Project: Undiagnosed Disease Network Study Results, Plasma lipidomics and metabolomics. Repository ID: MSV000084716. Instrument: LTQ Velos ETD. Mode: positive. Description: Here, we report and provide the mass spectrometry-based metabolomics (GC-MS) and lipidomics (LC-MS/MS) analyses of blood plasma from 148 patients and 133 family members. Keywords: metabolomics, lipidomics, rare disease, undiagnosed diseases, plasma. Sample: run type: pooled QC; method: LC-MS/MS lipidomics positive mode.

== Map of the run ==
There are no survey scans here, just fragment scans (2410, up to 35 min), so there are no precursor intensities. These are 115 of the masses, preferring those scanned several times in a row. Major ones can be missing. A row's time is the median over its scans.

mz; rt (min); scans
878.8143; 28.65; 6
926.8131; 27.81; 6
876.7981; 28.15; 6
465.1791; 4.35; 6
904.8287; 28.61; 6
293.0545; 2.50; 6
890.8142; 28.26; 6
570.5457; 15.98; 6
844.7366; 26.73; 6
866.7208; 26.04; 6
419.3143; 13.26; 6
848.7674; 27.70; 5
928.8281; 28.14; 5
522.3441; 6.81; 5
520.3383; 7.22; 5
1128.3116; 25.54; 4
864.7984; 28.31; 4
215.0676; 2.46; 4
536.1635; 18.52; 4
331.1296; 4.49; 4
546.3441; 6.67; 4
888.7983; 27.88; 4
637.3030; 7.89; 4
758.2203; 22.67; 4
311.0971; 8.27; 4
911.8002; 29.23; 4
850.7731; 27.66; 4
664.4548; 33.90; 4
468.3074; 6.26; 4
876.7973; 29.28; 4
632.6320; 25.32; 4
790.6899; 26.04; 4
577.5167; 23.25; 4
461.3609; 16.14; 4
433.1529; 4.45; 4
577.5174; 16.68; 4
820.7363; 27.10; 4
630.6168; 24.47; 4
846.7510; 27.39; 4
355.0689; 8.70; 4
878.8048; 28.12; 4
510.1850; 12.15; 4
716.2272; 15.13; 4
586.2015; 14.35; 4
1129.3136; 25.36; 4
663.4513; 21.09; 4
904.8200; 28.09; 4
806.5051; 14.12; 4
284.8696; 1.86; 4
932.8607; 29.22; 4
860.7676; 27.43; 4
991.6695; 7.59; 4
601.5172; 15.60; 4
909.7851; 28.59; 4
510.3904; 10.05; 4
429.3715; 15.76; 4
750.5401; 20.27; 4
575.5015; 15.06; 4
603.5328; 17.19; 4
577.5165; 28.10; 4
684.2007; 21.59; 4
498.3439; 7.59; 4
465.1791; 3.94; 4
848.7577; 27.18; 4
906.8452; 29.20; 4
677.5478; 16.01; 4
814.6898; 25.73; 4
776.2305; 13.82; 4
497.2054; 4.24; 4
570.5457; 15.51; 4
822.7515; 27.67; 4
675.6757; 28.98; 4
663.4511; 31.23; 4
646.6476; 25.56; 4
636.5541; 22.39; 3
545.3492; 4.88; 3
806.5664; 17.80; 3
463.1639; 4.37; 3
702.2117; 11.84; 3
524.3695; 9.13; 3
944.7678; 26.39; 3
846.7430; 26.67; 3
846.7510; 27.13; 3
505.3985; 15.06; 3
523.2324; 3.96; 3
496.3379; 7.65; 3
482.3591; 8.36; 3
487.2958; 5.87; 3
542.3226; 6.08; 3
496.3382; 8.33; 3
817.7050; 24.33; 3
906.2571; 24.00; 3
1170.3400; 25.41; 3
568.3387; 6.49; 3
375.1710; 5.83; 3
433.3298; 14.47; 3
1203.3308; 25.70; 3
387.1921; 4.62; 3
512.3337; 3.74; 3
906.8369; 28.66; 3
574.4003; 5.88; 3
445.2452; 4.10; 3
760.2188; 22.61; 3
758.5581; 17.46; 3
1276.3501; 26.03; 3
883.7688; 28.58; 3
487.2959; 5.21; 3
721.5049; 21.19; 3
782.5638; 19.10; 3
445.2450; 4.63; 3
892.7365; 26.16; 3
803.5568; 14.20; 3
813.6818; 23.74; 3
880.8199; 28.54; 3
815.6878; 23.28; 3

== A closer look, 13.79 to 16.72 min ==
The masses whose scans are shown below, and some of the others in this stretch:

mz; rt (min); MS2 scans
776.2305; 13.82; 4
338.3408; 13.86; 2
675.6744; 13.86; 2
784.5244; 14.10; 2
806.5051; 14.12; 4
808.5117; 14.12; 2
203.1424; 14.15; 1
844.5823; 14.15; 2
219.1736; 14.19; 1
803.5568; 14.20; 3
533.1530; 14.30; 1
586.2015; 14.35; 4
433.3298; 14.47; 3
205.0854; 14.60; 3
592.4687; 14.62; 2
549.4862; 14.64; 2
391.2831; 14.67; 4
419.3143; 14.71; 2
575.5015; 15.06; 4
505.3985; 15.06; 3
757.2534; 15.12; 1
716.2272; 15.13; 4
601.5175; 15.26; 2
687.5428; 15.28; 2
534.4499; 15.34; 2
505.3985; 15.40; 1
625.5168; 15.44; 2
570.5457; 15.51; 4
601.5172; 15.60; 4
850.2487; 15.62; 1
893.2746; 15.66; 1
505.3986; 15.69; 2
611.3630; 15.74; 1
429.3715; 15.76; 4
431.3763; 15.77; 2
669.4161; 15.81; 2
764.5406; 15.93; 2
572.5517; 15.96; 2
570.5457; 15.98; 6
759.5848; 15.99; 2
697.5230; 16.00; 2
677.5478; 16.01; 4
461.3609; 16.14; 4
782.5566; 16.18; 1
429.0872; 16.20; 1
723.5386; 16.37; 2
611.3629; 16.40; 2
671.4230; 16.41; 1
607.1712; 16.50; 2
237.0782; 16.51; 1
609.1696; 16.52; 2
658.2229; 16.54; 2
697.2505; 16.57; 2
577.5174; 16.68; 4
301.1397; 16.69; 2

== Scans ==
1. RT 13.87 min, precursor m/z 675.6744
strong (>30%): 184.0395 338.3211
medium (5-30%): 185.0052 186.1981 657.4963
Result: The ion is C44H87N2O2+. A better scan would help confirm this.

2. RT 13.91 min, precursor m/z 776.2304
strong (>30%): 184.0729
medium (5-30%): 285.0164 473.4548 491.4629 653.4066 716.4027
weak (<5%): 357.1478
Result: Likely siloxane background ion. A better scan would help confirm this.

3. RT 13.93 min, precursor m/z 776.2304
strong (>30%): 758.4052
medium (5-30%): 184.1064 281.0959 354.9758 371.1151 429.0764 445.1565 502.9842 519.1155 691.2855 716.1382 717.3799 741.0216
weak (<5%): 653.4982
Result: Likely siloxane background ion. A better scan would help confirm this.

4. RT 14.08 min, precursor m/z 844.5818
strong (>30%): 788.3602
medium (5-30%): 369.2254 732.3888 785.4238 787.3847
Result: Ion formula probably C49H83NO8P+. A better scan would help confirm this. Some main peaks are unassigned, so the spectrum may be mixed.

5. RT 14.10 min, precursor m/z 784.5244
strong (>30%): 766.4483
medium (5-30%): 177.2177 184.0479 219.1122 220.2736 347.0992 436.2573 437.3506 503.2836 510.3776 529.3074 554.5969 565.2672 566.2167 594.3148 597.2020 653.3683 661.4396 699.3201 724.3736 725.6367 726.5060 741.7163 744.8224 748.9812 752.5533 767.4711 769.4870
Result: Ion formula probably C48H70N3O6+. Another ion of the same compound would help confirm this. Some main peaks are unassigned, so the spectrum may be mixed.

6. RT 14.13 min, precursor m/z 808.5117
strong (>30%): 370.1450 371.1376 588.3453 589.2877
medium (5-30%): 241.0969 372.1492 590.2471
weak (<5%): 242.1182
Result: Ion formula probably C48H69N3NaO6+. What was isolated is the M+2 isotope of that ion.

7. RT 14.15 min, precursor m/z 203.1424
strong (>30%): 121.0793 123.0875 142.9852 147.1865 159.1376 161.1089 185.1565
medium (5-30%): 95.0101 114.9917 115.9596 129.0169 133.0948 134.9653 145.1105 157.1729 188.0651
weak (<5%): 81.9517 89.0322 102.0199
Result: Ion formula probably C14H19O+. May be an in-source fragment. Some main peaks are unassigned, so the spectrum may be mixed.

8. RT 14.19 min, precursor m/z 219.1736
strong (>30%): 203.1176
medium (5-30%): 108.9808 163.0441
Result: The ion is C15H23O+. A better scan would help confirm this. Some main peaks are unassigned, so the spectrum may be mixed.

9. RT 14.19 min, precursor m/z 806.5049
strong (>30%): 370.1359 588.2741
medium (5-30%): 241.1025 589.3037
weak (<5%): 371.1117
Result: Ion formula probably C48H69N3NaO6+. A better scan would help confirm this.

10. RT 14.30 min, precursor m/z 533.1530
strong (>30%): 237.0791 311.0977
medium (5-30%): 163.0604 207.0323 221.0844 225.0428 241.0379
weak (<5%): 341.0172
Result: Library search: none. Tentative formulas, best first: C20H29N4O11S+, score 0.32.

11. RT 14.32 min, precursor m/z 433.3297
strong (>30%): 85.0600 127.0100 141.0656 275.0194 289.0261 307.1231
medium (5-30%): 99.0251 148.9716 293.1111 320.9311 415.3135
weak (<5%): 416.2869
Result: Ion formula probably C27H45O4+. A better scan would help confirm this. Some main peaks are unassigned, so the spectrum may be mixed.

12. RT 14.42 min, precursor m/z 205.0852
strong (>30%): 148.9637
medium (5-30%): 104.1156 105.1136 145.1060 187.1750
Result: Ion formula probably C12H13O3+. A better scan would help confirm this. Some main peaks are unassigned, so the spectrum may be mixed.

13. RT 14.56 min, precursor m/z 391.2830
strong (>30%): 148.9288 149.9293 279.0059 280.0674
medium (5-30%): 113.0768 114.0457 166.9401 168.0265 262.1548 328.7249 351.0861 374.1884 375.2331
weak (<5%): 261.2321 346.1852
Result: Ion formula probably C24H39O4+. Some main peaks are unassigned, so the spectrum may be mixed.

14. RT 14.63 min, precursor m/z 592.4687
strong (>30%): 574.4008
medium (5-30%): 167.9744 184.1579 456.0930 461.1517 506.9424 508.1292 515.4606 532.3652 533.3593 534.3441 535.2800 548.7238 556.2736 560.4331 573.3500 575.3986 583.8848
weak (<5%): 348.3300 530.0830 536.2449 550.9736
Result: The ion is C32H67NO6P+. A better scan would help confirm this. Some main peaks are unassigned, so the spectrum may be mixed.

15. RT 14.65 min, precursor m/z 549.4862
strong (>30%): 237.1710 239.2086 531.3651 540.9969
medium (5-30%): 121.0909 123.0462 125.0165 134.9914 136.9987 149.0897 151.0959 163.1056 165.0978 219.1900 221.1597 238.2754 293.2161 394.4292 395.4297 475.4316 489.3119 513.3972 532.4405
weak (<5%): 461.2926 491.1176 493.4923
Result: The ion is C35H65O4+. A better scan would help confirm this. Some main peaks are unassigned, so the spectrum may be mixed.

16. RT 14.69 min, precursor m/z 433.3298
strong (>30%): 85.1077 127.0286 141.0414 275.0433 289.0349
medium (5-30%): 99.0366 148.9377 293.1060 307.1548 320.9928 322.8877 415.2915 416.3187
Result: Ion formula probably C27H45O4+. A better scan would help confirm this. Some main peaks are unassigned, so the spectrum may be mixed.

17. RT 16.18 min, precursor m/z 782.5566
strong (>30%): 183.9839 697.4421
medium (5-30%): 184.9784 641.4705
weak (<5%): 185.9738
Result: Ion formula probably C44H79NO8P+. What was isolated is the M+2 isotope of that ion.

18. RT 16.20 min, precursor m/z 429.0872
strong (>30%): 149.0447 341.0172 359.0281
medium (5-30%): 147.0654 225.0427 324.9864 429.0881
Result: Likely siloxane background ion.

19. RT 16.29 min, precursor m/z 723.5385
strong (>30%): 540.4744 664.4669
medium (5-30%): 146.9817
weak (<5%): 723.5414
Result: Tentatively the lipid SM 34:2;O2 (C39H77N2O6P, [M+Na]+).
Peak formulas, by exact mass:
  m/z 723.5414 precursor
  m/z 664.4669 C36H68NNaO6P+ (C3H9N lost)
  m/z 540.4744 C34H63NNaO2+
  m/z 146.9817 C2H5NaO4P+

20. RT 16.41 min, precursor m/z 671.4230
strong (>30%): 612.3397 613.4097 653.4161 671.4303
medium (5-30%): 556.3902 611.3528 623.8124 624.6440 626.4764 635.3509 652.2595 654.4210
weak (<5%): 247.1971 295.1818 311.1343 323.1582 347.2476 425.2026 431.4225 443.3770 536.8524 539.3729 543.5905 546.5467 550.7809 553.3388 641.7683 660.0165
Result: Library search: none. Tentative formulas, best first: C38H59N2O8+, score 0.57. The first would be C38H58N2O8 as [M+H]+. Assuming C38H59N2O8+: fragment formulas: 653.4161 C38H57N2O7+, 613.4097 C37H57O7+, 539.3729 C34H51O5+, 347.2476 C24H31N2+.

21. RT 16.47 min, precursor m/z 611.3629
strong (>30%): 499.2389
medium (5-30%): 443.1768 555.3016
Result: Ion formula probably C40H52O3P+. Class: Benzene and substituted derivatives.
Peak formulas, by exact mass:
  m/z 555.3016 C36H44O3P+ (C4H8 lost)
  m/z 499.2389 C32H36O3P+
  m/z 443.1768 C28H28O3P+
Ranked candidates for C40H51O3P [M+H]+:
  0.10 CC(C)(C)c1ccc(OP(Oc2ccc(-c3ccccc3)cc2)Oc2ccc(C(C)(C)C)cc2C(C)(C)C)c(C(C)(C)C)c1 (in silico)
  0.90 not listed

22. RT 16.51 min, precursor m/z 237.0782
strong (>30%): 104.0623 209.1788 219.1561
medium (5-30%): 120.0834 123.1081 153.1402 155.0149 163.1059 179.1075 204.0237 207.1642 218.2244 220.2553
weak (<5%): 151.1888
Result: Ion formula probably C12H14ClN2O+. A better scan would help confirm this. Some main peaks are unassigned, so the spectrum may be mixed.

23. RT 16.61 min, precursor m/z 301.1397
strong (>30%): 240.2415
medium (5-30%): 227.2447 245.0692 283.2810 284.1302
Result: Ion formula probably C16H22NaO4+. A better scan would help confirm this.

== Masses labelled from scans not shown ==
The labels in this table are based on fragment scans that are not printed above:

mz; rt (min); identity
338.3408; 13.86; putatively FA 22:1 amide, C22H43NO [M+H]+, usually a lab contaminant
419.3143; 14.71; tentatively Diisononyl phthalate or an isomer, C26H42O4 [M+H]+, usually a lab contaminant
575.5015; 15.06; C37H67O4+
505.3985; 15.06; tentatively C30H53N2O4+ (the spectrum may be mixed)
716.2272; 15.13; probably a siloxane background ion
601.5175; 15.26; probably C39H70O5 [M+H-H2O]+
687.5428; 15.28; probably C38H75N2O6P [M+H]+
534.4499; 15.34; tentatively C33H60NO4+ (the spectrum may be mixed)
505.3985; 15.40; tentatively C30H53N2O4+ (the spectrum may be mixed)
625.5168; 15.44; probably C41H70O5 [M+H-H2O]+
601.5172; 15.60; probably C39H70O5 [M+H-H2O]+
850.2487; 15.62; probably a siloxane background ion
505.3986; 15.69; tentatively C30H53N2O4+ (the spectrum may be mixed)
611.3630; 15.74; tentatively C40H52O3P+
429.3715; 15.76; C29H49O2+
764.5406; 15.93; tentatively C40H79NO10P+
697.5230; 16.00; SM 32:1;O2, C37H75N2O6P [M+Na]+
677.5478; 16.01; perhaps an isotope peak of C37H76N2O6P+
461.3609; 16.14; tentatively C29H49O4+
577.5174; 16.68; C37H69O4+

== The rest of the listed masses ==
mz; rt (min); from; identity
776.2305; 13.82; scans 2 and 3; probably a siloxane background ion
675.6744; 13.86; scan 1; probably C44H87N2O2+
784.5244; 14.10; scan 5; tentatively C48H70N3O6+ (the spectrum may be mixed)
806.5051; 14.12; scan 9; tentatively C48H69N3NaO6+
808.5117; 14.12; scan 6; perhaps an isotope peak of C48H69N3NaO6+
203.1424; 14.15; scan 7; tentatively C14H19O+ (the spectrum may be mixed)
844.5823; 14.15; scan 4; tentatively C49H83NO8P+ (the spectrum may be mixed)
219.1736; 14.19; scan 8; probably C15H23O+ (the spectrum may be mixed)
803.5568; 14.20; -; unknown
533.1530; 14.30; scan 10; unknown
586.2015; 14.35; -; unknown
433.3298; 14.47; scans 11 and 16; tentatively C27H45O4+ (the spectrum may be mixed)
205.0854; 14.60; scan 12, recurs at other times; tentatively C12H13O3+ (the spectrum may be mixed) (perhaps background, or a peak's tail)
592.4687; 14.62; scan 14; probably C32H67NO6P+ (the spectrum may be mixed)
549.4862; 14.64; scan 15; probably C35H65O4+ (the spectrum may be mixed)
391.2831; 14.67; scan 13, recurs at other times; tentatively C24H39O4+ (the spectrum may be mixed) (perhaps background, or a peak's tail)
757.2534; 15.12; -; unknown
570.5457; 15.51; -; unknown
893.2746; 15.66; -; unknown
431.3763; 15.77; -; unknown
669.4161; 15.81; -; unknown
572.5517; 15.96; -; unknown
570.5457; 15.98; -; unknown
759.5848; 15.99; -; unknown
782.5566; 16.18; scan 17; perhaps an isotope peak of C44H79NO8P+
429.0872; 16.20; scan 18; probably a siloxane background ion
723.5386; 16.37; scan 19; tentatively SM 34:2;O2, C39H77N2O6P [M+Na]+
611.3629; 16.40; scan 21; tentatively C40H52O3P+
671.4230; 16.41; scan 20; unknown
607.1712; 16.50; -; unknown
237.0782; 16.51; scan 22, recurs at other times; tentatively C12H14ClN2O+ (the spectrum may be mixed) (perhaps background, or a peak's tail)
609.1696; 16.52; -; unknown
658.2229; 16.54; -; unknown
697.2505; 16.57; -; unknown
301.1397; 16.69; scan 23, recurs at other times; tentatively C16H22NaO4+ (perhaps background, or a peak's tail)